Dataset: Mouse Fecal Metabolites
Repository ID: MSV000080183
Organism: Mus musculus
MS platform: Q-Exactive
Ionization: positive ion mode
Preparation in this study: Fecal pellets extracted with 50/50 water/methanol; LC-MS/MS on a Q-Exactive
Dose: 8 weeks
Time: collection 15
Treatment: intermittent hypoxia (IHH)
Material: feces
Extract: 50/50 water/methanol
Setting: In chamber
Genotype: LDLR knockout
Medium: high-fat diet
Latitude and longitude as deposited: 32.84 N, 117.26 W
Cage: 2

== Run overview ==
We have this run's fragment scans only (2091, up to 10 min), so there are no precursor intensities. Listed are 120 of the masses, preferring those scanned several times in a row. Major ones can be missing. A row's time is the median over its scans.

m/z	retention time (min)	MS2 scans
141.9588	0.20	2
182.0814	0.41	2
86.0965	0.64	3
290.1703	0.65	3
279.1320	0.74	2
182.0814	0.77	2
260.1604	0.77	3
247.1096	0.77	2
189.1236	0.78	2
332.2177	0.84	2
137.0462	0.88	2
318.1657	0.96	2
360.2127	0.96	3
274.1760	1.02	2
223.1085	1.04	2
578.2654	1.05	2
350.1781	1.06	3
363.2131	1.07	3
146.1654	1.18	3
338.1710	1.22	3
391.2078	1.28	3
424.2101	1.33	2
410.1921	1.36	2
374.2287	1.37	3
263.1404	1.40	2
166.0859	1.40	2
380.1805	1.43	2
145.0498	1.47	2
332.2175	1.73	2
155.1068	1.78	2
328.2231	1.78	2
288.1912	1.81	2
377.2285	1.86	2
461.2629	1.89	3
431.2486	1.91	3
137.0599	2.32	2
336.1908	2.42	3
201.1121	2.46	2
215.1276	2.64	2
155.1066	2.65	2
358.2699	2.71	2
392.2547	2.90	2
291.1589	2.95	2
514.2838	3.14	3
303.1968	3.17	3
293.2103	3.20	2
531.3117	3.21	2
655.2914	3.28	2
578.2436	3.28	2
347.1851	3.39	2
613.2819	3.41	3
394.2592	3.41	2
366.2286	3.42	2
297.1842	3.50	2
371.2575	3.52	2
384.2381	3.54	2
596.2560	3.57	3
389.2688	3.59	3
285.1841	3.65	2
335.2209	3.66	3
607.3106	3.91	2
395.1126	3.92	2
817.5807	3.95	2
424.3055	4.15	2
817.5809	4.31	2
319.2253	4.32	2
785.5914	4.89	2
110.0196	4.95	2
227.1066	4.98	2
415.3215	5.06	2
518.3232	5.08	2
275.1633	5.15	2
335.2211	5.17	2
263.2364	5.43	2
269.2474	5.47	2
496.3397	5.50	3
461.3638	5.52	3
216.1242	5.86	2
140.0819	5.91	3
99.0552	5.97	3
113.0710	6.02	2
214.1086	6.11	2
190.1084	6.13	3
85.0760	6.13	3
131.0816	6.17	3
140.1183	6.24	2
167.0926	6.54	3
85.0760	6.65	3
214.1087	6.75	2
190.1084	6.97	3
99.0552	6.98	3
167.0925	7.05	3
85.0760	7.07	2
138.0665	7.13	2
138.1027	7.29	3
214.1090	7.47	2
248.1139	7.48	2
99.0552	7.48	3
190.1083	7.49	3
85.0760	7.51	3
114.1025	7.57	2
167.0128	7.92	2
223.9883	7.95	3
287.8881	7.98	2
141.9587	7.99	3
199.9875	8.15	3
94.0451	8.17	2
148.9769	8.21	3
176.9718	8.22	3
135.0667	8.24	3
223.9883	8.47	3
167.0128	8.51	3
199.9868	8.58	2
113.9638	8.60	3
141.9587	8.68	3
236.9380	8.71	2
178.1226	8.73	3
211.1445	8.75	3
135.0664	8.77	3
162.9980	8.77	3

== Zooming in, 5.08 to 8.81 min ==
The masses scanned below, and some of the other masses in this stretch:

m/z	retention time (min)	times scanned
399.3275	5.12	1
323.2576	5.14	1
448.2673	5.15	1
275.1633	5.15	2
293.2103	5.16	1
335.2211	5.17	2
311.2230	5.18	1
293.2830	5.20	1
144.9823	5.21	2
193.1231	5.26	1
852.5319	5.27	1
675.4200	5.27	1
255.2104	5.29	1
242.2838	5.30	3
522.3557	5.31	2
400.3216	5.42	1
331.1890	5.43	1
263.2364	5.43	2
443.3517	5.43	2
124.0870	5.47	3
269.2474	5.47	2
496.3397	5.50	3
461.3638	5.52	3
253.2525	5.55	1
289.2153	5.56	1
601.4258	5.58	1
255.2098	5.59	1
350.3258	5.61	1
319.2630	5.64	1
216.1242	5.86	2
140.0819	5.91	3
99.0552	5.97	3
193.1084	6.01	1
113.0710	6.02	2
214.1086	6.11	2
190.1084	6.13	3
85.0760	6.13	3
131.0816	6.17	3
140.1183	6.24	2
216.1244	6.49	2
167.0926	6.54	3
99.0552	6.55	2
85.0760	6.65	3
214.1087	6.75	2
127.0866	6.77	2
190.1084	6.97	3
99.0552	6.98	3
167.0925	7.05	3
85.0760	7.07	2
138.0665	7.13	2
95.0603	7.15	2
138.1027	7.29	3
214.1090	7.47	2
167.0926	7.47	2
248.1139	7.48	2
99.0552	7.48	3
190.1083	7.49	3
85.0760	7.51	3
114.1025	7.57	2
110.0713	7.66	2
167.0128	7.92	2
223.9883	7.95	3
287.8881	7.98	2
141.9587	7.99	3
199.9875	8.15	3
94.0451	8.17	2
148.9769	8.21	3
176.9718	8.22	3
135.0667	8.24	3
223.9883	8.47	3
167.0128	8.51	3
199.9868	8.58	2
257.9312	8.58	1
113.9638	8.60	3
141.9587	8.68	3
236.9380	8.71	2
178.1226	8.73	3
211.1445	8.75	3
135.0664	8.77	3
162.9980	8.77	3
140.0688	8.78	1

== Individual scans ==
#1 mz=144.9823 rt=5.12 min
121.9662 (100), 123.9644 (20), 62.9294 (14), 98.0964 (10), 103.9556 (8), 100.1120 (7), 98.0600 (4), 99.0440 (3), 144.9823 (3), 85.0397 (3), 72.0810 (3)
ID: Likely inorganic or metal-containing ion.

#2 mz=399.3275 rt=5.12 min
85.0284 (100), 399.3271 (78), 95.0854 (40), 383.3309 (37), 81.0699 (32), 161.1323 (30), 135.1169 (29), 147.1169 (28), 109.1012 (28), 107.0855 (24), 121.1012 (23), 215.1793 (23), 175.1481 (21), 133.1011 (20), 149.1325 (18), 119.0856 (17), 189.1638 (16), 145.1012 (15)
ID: The ion is C27H43O2+.
Peaks:
- m/z 399.3271 C27H43O2+ (precursor)
- m/z 215.1793 C16H23+
- m/z 189.1638 C14H21+
- m/z 175.1481 C13H19+
- m/z 161.1323 C12H17+
- m/z 149.1325 C11H17+
- m/z 147.1169 C11H15+
- m/z 145.1012 C11H13+
- m/z 135.1169 C10H15+
- m/z 133.1011 C10H13+
- m/z 121.1012 C9H13+
- m/z 119.0856 C9H11+
- m/z 109.1012 C8H13+
- m/z 107.0855 C8H11+
- m/z 95.0854 C7H11+
- m/z 85.0284 C4H5O2+
- m/z 81.0699 C6H9+

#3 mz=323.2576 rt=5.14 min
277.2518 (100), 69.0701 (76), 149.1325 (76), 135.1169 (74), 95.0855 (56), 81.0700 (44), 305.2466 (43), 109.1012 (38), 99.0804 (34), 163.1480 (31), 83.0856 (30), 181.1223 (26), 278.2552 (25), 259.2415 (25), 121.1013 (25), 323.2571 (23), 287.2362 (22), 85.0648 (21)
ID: Ion C20H35O3+, likely [M+H]+ of C20H34O3; structure open. Class: Prenol lipids.
Ranked candidates for C20H34O3 [M+H]+:
- Imbricatolic Acid, C=C1CCC2C(C)(C(=O)O)CCCC2(C)C1CCC(C)CCO, p=0.13
- something else, p=0.87
Peaks:
- m/z 323.2571 C20H35O3+ (precursor)
- m/z 305.2466 C20H33O2+ loss of H2O
- m/z 287.2362 C20H31O+ loss of 2 H2O
- m/z 277.2518 C19H33O+ loss of CH2O2
- m/z 259.2415 C19H31+ loss of CH2O2 + H2O
- m/z 181.1223 C11H17O2+
- m/z 163.1480 C12H19+
- m/z 149.1325 C11H17+
- m/z 135.1169 C10H15+
- m/z 121.1013 C9H13+
- m/z 109.1012 C8H13+
- m/z 99.0804 C6H11O+
- m/z 95.0855 C7H11+
- m/z 85.0648 C5H9O+
- m/z 83.0856 C6H11+
- m/z 81.0700 C6H9+
- m/z 69.0701 C5H9+

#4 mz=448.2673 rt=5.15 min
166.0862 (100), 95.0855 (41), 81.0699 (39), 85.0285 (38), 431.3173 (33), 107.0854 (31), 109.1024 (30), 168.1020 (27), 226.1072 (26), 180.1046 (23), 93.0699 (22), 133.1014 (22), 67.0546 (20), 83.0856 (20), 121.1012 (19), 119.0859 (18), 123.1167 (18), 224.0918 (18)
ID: Best ion formula, uncertain: C23H39NNaO6+. This ion alone may not settle the call.
Peaks:
- m/z 226.1072 C11H16NO4+
- m/z 224.0918 C11H14NO4+
- m/z 168.1020 C9H14NO2+
- m/z 166.0862 C9H12NO2+
- m/z 133.1014 C10H13+
- m/z 123.1167 C9H15+
- m/z 121.1012 C9H13+
- m/z 119.0859 C9H11+
- m/z 109.1024 C8H13+
- m/z 107.0854 C8H11+
- m/z 95.0855 C7H11+
- m/z 93.0699 C7H9+
- m/z 85.0285 C4H5O2+
- m/z 83.0856 C6H11+
- m/z 81.0699 C6H9+
- m/z 67.0546 C5H7+

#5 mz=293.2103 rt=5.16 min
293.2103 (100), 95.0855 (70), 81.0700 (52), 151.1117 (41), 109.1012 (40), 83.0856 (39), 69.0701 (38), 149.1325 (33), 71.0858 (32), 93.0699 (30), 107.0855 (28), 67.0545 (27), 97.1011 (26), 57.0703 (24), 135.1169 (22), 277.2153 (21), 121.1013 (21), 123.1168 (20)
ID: The ion is C18H29O3+. Class: Fatty Acyls.
Peaks:
- m/z 293.2103 C18H29O3+ (precursor)
- m/z 151.1117 C10H15O+
- m/z 149.1325 C11H17+
- m/z 135.1169 C10H15+
- m/z 123.1168 C9H15+
- m/z 121.1013 C9H13+
- m/z 109.1012 C8H13+
- m/z 107.0855 C8H11+
- m/z 97.1011 C7H13+
- m/z 95.0855 C7H11+
- m/z 93.0699 C7H9+
- m/z 83.0856 C6H11+
- m/z 81.0700 C6H9+
- m/z 71.0858 C5H11+
- m/z 69.0701 C5H9+
- m/z 67.0545 C5H7+
- m/z 57.0703 C4H9+

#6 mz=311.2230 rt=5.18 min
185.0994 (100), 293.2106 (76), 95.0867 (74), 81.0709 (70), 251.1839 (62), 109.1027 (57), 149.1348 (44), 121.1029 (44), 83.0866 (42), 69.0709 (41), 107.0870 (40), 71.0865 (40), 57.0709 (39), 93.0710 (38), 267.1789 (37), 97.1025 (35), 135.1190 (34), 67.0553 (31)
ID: The ion is C18H31O4+.

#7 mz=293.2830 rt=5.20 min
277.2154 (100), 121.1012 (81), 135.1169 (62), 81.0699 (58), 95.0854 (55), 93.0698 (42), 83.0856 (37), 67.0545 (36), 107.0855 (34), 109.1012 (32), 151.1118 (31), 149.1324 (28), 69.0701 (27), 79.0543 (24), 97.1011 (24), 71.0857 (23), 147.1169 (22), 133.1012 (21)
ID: Best ion formula, uncertain: C20H37O+.
Peaks:
- m/z 151.1118 C10H15O+
- m/z 149.1324 C11H17+
- m/z 147.1169 C11H15+
- m/z 135.1169 C10H15+
- m/z 133.1012 C10H13+
- m/z 121.1012 C9H13+
- m/z 109.1012 C8H13+
- m/z 107.0855 C8H11+
- m/z 97.1011 C7H13+
- m/z 95.0854 C7H11+
- m/z 93.0698 C7H9+
- m/z 83.0856 C6H11+
- m/z 81.0699 C6H9+
- m/z 79.0543 C6H7+
- m/z 71.0857 C5H11+
- m/z 69.0701 C5H9+
- m/z 67.0545 C5H7+

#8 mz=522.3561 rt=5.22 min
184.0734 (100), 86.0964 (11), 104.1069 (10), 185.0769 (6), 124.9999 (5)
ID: lysophosphatidylcholine; LPC 18:1; C26H52NO7P; [M+H]+.
Peaks:
- m/z 184.0734 C5H15NO4P+
- m/z 124.9999 C2H6O4P+
- m/z 104.1069 C5H14NO+
- m/z 86.0964 C5H12N+

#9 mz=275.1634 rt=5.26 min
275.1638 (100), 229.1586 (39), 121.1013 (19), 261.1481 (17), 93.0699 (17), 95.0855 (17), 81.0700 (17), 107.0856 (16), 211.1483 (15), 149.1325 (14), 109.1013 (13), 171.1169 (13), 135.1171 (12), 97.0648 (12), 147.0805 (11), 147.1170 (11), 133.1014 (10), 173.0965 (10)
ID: Best ion formula, uncertain: C17H23O3+.
Peaks:
- m/z 275.1638 C17H23O3+ (precursor)
- m/z 261.1481 C16H21O3+ loss of CH2
- m/z 229.1586 C16H21O+ loss of CH2O2
- m/z 211.1483 C16H19+ loss of CH2O2 + H2O
- m/z 173.0965 C12H13O+
- m/z 171.1169 C13H15+
- m/z 149.1325 C11H17+
- m/z 147.1170 C11H15+
- m/z 147.0805 C10H11O+
- m/z 135.1171 C10H15+
- m/z 133.1014 C10H13+
- m/z 121.1013 C9H13+
- m/z 109.1013 C8H13+
- m/z 107.0856 C8H11+
- m/z 97.0648 C6H9O+
- m/z 95.0855 C7H11+
- m/z 93.0699 C7H9+
- m/z 81.0700 C6H9+

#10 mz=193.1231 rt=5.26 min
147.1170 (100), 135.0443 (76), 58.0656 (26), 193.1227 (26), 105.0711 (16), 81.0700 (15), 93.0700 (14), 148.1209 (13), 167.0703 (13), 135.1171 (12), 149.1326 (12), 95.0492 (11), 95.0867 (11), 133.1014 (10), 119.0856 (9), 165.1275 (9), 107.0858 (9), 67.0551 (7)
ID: Ion C12H17O2+, likely [M+H]+ of C12H16O2; structure open.
Ranked candidates for C12H16O2 [M+H]+:
- Senkyunolide A, CCCCC1OC(=O)C2=C1CCC=C2, p=0.10
- 5-methyl-2-oxatricyclo[6.3.1.04,12]dodec-7-en-3-one, CC1CC=C2CCCC3OC(=O)C1C23, p=0.08
- CCC1(C)C2OC(=O)C3C=CCCC321, p=0.03
- something else, p=0.79
Peaks:
- m/z 193.1227 C12H17O2+ (precursor)
- m/z 165.1275 C11H17O+ loss of CO
- m/z 149.1326 C11H17+ loss of CO2
- m/z 147.1170 C11H15+ loss of CH2O2
- m/z 135.1171 C10H15+ loss of C2H2O2
- m/z 135.0443 C8H7O2+ loss of C4H10
- m/z 133.1014 C10H13+ loss of C2H4O2
- m/z 119.0856 C9H11+ loss of C3H6O2
- m/z 107.0858 C8H11+ loss of C4H6O2
- m/z 105.0711 C8H9+ loss of C4H8O2
- m/z 95.0867 C7H11+ loss of C5H6O2
- m/z 95.0492 C6H7O+ loss of C6H10O
- m/z 93.0700 C7H9+
- m/z 81.0700 C6H9+
- m/z 67.0551 C5H7+

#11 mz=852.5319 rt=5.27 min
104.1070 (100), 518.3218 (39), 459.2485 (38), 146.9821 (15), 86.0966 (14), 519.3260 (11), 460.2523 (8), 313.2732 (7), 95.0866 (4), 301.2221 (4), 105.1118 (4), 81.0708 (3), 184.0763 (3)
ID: Small ions: 104.1070 C5H14NO+, 86.0966 C5H12N+. Often a marker: 104.1070 (choline); isomers are possible. No confident formula. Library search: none.

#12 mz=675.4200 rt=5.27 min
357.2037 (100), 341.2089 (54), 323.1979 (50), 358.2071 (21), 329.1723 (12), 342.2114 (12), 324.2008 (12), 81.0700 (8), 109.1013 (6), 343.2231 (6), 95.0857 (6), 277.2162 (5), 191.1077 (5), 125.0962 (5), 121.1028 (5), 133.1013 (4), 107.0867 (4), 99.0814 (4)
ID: Small ions: 109.1013 C8H13+, 95.0857 C7H11+, 81.0700 C6H9+. No confident formula. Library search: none.

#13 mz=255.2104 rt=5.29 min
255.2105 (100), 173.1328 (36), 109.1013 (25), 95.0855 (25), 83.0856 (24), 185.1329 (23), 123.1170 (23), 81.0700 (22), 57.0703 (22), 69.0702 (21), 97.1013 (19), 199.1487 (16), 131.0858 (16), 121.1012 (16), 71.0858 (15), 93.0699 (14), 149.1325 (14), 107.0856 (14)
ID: The ion is C19H27+.
Peaks:
- m/z 255.2105 C19H27+ (precursor)
- m/z 199.1487 C15H19+ loss of C4H8
- m/z 185.1329 C14H17+ loss of C5H10
- m/z 173.1328 C13H17+ loss of C6H10
- m/z 149.1325 C11H17+
- m/z 131.0858 C10H11+
- m/z 123.1170 C9H15+
- m/z 121.1012 C9H13+
- m/z 109.1013 C8H13+
- m/z 107.0856 C8H11+
- m/z 97.1013 C7H13+
- m/z 95.0855 C7H11+
- m/z 93.0699 C7H9+
- m/z 83.0856 C6H11+
- m/z 81.0700 C6H9+
- m/z 71.0858 C5H11+
- m/z 69.0702 C5H9+
- m/z 57.0703 C4H9+

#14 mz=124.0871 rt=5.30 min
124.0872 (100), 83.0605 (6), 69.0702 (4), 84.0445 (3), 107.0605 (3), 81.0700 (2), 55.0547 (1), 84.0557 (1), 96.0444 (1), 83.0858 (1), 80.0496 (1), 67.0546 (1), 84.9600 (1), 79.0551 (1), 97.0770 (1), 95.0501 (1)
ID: The ion is C6H10N3+.
Peaks:
- m/z 124.0872 C6H10N3+ (precursor)
- m/z 107.0605 C6H7N2+ loss of NH3
- m/z 97.0770 C5H9N2+ loss of HCN
- m/z 84.0557 C3H6N3+ loss of C3H4
- m/z 83.0605 C4H7N2+ loss of C2H3N
- m/z 80.0496 C5H6N+ loss of CH4N2
- m/z 69.0702 C5H9+ loss of CHN3
- m/z 67.0546 C5H7+ loss of CH3N3
- m/z 55.0547 C4H7+ loss of C2H3N3

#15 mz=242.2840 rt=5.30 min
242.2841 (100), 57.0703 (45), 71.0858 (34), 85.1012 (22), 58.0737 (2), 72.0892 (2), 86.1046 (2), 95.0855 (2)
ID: The ion is C16H36N+.
Peaks:
- m/z 242.2841 C16H36N+ (precursor)
- m/z 85.1012 C6H13+
- m/z 71.0858 C5H11+
- m/z 57.0703 C4H9+

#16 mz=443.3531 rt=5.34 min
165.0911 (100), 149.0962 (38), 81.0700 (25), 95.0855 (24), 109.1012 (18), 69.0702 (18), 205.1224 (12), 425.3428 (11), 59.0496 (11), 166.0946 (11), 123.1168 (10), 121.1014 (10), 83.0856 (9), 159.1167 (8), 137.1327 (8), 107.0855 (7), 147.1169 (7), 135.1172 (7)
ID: The ion is C29H47O3+.
Ranked candidates:
- 13'-carboxy-alpha-tocopherol, Cc1c(C)c2c(c(C)c1O)CCC(C)(CCCC(C)CCCC(C)CCCC(C)C(=O)O)O2 as [M+H-H2O]+, p=0.14
- CC(C)=CCCC(C)=CCCC(C)=CCCC(C)(O)CCc1c(C)c(O)c(C)c(C)c1O as [M+H]+, p=0.13
- something else, p=0.73
Peaks:
- m/z 425.3428 C29H45O2+ loss of H2O
- m/z 205.1224 C13H17O2+
- m/z 165.0911 C10H13O2+
- m/z 159.1167 C12H15+
- m/z 149.0962 C10H13O+
- m/z 147.1169 C11H15+
- m/z 137.1327 C10H17+
- m/z 135.1172 C10H15+
- m/z 123.1168 C9H15+
- m/z 121.1014 C9H13+
- m/z 109.1012 C8H13+
- m/z 107.0855 C8H11+
- m/z 95.0855 C7H11+
- m/z 83.0856 C6H11+
- m/z 81.0700 C6H9+
- m/z 69.0702 C5H9+
- m/z 59.0496 C3H7O+

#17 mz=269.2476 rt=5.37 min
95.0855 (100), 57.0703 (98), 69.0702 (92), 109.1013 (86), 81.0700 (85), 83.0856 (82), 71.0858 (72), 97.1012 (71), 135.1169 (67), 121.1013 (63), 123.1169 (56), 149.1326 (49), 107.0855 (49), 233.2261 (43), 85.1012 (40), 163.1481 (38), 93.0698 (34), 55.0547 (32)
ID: The ion is C17H33O2+.
Peaks:
- m/z 233.2261 C17H29+ loss of 2 H2O
- m/z 135.1169 C10H15+
- m/z 123.1169 C9H15+
- m/z 121.1013 C9H13+
- m/z 109.1013 C8H13+
- m/z 107.0855 C8H11+
- m/z 97.1012 C7H13+
- m/z 95.0855 C7H11+
- m/z 93.0698 C7H9+
- m/z 85.1012 C6H13+
- m/z 83.0856 C6H11+
- m/z 81.0700 C6H9+
- m/z 71.0858 C5H11+
- m/z 69.0702 C5H9+
- m/z 57.0703 C4H9+
- m/z 55.0547 C4H7+

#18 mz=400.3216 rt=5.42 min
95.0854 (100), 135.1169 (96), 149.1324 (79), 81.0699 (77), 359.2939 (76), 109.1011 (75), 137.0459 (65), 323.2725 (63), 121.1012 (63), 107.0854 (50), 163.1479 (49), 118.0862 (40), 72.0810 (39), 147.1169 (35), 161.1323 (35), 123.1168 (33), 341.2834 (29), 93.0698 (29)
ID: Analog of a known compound (CC(CCC(=O)O)C1CCC2C3CCC4CC(NCC(=O)O)CCC4(C)C3CCC12C); mass difference -34.0055, -H2O2. So [M+H]+ of C26H41NO2. The scaffold is a hypothesis.
Peaks:
- m/z 359.2939 C24H39O2+ loss of C2H3N
- m/z 341.2834 C24H37O+ loss of C2H5NO
- m/z 323.2725 C24H35+ loss of C2H7NO2
- m/z 163.1479 C12H19+
- m/z 161.1323 C12H17+
- m/z 149.1324 C11H17+
- m/z 147.1169 C11H15+
- m/z 135.1169 C10H15+
- m/z 123.1168 C9H15+
- m/z 121.1012 C9H13+
- m/z 109.1011 C8H13+
- m/z 107.0854 C8H11+
- m/z 95.0854 C7H11+
- m/z 93.0698 C7H9+
- m/z 81.0699 C6H9+

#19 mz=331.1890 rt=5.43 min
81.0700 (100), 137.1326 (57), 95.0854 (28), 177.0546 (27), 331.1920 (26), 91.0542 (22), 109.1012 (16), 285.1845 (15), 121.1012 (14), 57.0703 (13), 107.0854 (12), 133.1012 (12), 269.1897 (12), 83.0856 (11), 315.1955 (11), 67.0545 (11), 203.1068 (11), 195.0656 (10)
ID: Likely COc1cc(C=CC(=O)OC2CC3CCC2(C)C3(C)C)ccc1O or a close isomer (C20H26O4, [M+H]+).
Ranked candidates for C20H26O4 [M+H]+:
- COc1cc(C=CC(=O)OC2CC3CCC2(C)C3(C)C)ccc1O, p=0.45
- COc1cc(C=CC(=O)OC2CC3(C)CCC2C3(C)C)ccc1O, p=0.25
- something else, p=0.30
Peaks:
- m/z 331.1920 C20H27O4+ (precursor)
- m/z 285.1845 C19H25O2+ loss of CH2O2
- m/z 269.1897 C19H25O+ loss of CH2O3
- m/z 203.1068 C13H15O2+
- m/z 195.0656 C10H11O4+
- m/z 177.0546 C10H9O3+
- m/z 137.1326 C10H17+
- m/z 133.1012 C10H13+
- m/z 121.1012 C9H13+
- m/z 109.1012 C8H13+
- m/z 107.0854 C8H11+
- m/z 95.0854 C7H11+
- m/z 91.0542 C7H7+
- m/z 83.0856 C6H11+
- m/z 81.0700 C6H9+
- m/z 67.0545 C5H7+
- m/z 57.0703 C4H9+

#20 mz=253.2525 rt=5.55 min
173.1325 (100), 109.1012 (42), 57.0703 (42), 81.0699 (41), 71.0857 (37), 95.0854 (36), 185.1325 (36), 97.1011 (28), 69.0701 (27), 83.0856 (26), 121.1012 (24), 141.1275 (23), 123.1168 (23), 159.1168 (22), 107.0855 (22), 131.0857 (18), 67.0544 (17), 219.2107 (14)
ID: The ion is C17H33O+.
Peaks:
- m/z 219.2107 C16H27+
- m/z 141.1275 C9H17O+
- m/z 123.1168 C9H15+
- m/z 121.1012 C9H13+
- m/z 109.1012 C8H13+
- m/z 107.0855 C8H11+
- m/z 97.1011 C7H13+
- m/z 95.0854 C7H11+
- m/z 83.0856 C6H11+
- m/z 81.0699 C6H9+
- m/z 71.0857 C5H11+
- m/z 69.0701 C5H9+
- m/z 67.0544 C5H7+
- m/z 57.0703 C4H9+

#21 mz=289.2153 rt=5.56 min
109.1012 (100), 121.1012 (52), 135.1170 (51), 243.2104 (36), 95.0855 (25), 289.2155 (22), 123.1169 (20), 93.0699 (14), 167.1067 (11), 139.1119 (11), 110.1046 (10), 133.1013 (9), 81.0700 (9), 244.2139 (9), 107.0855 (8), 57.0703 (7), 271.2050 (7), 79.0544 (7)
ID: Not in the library, but it fragments like 7-ethenyl-1,4a,7-trimethyl-3,4,4b,5,6,9,10,10a-octahydro-2H-phenanthrene-1-carboxylic acid (C=CC1(C)C=C2CCC3C(C)(C(=O)O)CCCC3(C)C2CC1) offset by -14.0157 = -CH2. Ion C19H29O2+, neutral C19H28O2. Most simply one CH2 fewer (demethylated form or lower homolog), position undetermined.
Peaks:
- m/z 289.2155 C19H29O2+ (precursor)
- m/z 271.2050 C19H27O+ loss of H2O
- m/z 243.2104 C18H27+ loss of CH2O2
- m/z 167.1067 C10H15O2+
- m/z 139.1119 C9H15O+
- m/z 135.1170 C10H15+
- m/z 133.1013 C10H13+
- m/z 123.1169 C9H15+
- m/z 121.1012 C9H13+
- m/z 109.1012 C8H13+
- m/z 107.0855 C8H11+
- m/z 95.0855 C7H11+
- m/z 93.0699 C7H9+
- m/z 81.0700 C6H9+
- m/z 79.0544 C6H7+
- m/z 57.0703 C4H9+

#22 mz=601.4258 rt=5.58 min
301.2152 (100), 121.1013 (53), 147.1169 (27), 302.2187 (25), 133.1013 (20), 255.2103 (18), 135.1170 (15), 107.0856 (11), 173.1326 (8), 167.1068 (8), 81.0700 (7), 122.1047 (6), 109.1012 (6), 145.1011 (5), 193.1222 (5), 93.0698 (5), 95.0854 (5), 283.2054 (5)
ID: The ion is C40H57O4+.
Peaks:
- m/z 301.2152 C20H29O2+
- m/z 283.2054 C20H27O+
- m/z 255.2103 C19H27+
- m/z 193.1222 C12H17O2+
- m/z 173.1326 C13H17+
- m/z 167.1068 C10H15O2+
- m/z 147.1169 C11H15+
- m/z 145.1011 C11H13+
- m/z 135.1170 C10H15+
- m/z 133.1013 C10H13+
- m/z 121.1013 C9H13+
- m/z 109.1012 C8H13+
- m/z 107.0856 C8H11+
- m/z 95.0854 C7H11+
- m/z 93.0698 C7H9+
- m/z 81.0700 C6H9+

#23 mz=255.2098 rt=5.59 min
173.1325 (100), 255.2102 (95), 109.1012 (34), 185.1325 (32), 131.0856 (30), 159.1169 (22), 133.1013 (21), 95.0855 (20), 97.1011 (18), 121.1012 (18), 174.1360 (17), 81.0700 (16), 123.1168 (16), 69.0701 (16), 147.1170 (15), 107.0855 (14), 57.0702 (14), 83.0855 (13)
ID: The ion is C19H27+.
Peaks:
- m/z 255.2102 C19H27+ (precursor)
- m/z 185.1325 C14H17+ loss of C5H10
- m/z 173.1325 C13H17+ loss of C6H10
- m/z 159.1169 C12H15+ loss of C7H12
- m/z 147.1170 C11H15+
- m/z 133.1013 C10H13+
- m/z 131.0856 C10H11+
- m/z 123.1168 C9H15+
- m/z 121.1012 C9H13+
- m/z 109.1012 C8H13+
- m/z 107.0855 C8H11+
- m/z 97.1011 C7H13+
- m/z 95.0855 C7H11+
- m/z 83.0855 C6H11+
- m/z 81.0700 C6H9+
- m/z 69.0701 C5H9+
- m/z 57.0702 C4H9+

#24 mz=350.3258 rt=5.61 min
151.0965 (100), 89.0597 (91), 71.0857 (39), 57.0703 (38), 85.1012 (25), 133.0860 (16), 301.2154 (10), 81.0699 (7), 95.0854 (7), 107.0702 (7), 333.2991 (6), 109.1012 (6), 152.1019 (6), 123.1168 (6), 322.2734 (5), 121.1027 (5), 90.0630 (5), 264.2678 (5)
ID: Ion C19H44NO4+, likely [M+NH4]+ of C19H40O4; structure open.
Ranked candidates for C19H40O4 [M+NH4]+:
- 2-[2-(2-tridecoxyethoxy)ethoxy]ethanol, CCCCCCCCCCCCCOCCOCCOCCO, p=0.44
- 2-[2-[2-(11-methyldodecoxy)ethoxy]ethoxy]ethanol, CC(C)CCCCCCCCCCOCCOCCOCCO, p=0.04
- something else, p=0.52
Peaks:
- m/z 333.2991 C19H41O4+ loss of NH3
- m/z 264.2678 C18H34N+
- m/z 151.0965 C6H15O4+
- m/z 123.1168 C9H15+
- m/z 109.1012 C8H13+
- m/z 107.0702 C4H11O3+
- m/z 95.0854 C7H11+
- m/z 85.1012 C6H13+
- m/z 81.0699 C6H9+
- m/z 71.0857 C5H11+
- m/z 57.0703 C4H9+

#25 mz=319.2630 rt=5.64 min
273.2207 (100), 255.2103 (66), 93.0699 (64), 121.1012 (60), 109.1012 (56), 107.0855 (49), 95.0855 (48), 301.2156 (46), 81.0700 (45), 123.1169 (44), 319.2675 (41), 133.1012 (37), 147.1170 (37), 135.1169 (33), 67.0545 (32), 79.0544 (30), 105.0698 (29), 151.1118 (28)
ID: The ion is C21H35O2+.
Peaks:
- m/z 273.2207 C19H29O+ loss of C2H6O
- m/z 255.2103 C19H27+
- m/z 151.1118 C10H15O+
- m/z 147.1170 C11H15+
- m/z 135.1169 C10H15+
- m/z 133.1012 C10H13+
- m/z 123.1169 C9H15+
- m/z 121.1012 C9H13+
- m/z 109.1012 C8H13+
- m/z 107.0855 C8H11+
- m/z 105.0698 C8H9+
- m/z 95.0855 C7H11+
- m/z 93.0699 C7H9+
- m/z 81.0700 C6H9+
- m/z 79.0544 C6H7+
- m/z 67.0545 C5H7+

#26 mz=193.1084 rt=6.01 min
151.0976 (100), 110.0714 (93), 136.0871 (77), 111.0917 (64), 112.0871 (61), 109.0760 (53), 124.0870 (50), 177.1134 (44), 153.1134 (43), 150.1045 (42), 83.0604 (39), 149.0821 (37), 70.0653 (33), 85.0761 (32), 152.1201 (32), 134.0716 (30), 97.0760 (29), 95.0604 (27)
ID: The ion is C9H13N4O+. This ion alone may not settle the call.
Peaks:
- m/z 151.0976 C7H11N4+ loss of C2H2O
- m/z 149.0821 C7H9N4+ loss of C2H4O
- m/z 136.0871 C7H10N3+ loss of C2H3NO
- m/z 134.0716 C7H8N3+ loss of C2H5NO
- m/z 124.0870 C6H10N3+ loss of C3H3NO
- m/z 112.0871 C5H10N3+ loss of C4H3NO
- m/z 111.0917 C6H11N2+ loss of C3H2N2O
- m/z 110.0714 C5H8N3+ loss of C4H5NO
- m/z 109.0760 C6H9N2+ loss of C3H4N2O
- m/z 97.0760 C5H9N2+ loss of C4H4N2O
- m/z 95.0604 C5H7N2+ loss of C4H6N2O
- m/z 85.0761 C4H9N2+
- m/z 83.0604 C4H7N2+
- m/z 70.0653 C4H8N+

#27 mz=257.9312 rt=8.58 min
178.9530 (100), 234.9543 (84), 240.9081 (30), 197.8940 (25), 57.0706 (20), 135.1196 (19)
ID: Likely inorganic or metal-containing ion.

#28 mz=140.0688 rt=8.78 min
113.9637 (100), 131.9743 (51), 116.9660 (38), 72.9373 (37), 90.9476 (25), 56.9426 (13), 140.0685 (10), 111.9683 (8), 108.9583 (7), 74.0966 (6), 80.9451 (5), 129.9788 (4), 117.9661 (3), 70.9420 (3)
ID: Likely inorganic or metal-containing ion. This scan alone may not settle the call.

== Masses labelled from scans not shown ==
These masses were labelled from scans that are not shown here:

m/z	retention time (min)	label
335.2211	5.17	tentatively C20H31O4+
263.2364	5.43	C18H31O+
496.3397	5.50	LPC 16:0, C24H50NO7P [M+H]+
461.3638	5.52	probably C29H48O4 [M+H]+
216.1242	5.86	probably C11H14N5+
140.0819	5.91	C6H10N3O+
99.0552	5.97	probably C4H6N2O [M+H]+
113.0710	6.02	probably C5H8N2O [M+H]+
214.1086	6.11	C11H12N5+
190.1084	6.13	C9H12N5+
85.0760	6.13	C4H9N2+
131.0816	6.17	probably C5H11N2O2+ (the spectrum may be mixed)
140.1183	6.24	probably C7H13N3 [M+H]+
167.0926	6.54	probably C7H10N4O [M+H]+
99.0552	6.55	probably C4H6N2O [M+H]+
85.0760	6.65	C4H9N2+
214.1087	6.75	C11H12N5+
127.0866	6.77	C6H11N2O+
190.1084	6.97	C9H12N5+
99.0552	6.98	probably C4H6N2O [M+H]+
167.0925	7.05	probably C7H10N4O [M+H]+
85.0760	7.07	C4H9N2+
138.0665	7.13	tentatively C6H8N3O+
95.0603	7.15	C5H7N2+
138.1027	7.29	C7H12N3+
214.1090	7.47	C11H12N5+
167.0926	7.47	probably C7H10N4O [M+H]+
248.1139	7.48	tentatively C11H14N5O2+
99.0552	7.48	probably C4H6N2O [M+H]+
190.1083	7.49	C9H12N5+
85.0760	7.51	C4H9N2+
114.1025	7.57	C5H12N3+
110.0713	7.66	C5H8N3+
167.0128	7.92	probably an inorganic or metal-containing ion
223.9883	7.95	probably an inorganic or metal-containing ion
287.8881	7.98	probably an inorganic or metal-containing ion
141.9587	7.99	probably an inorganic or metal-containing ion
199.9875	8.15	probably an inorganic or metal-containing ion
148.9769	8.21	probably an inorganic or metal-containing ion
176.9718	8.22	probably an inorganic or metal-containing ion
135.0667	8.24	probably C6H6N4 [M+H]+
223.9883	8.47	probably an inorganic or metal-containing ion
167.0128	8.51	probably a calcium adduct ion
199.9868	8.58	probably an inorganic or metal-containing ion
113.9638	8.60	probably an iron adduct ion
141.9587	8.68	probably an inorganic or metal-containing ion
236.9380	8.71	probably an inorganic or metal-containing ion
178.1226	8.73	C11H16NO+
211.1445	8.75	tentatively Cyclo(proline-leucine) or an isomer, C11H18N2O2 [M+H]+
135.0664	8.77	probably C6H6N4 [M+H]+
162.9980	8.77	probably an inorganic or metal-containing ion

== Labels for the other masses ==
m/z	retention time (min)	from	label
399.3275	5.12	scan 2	C27H43O2+
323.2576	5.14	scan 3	probably C20H34O3 [M+H]+
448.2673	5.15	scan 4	tentatively C23H39NNaO6+
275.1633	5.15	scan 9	tentatively C17H23O3+
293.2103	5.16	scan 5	C18H29O3+
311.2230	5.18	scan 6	probably C18H31O4+
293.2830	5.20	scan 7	tentatively C20H37O+
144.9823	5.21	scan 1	probably an inorganic or metal-containing ion
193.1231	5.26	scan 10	probably C12H16O2 [M+H]+
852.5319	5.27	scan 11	unassigned
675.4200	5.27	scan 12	unassigned
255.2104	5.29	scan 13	C19H27+
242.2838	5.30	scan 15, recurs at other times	C16H36N+ (perhaps background, or a peak's tail)
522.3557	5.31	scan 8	LPC 18:1, C26H52NO7P [M+H]+
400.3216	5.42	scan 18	probably C26H41NO2 [M+H]+
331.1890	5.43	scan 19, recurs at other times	likely COc1cc(C=CC(=O)OC2CC3CCC2(C)C3(C)C)ccc1O or an isomer, C20H26O4 [M+H]+ (perhaps background, or a peak's tail)
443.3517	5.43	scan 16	C29H47O3+
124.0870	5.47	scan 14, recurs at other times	C6H10N3+ (perhaps background, or a peak's tail)
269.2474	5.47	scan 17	C17H33O2+
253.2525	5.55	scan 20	C17H33O+
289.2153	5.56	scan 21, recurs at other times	C19H29O2+ (perhaps background, or a peak's tail)
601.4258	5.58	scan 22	C40H57O4+
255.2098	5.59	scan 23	C19H27+
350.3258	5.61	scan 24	probably C19H40O4 [M+NH4]+
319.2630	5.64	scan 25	C21H35O2+
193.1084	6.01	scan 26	probably C9H13N4O+
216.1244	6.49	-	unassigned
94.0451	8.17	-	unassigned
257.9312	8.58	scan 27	probably an inorganic or metal-containing ion
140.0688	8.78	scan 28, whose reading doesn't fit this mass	unassigned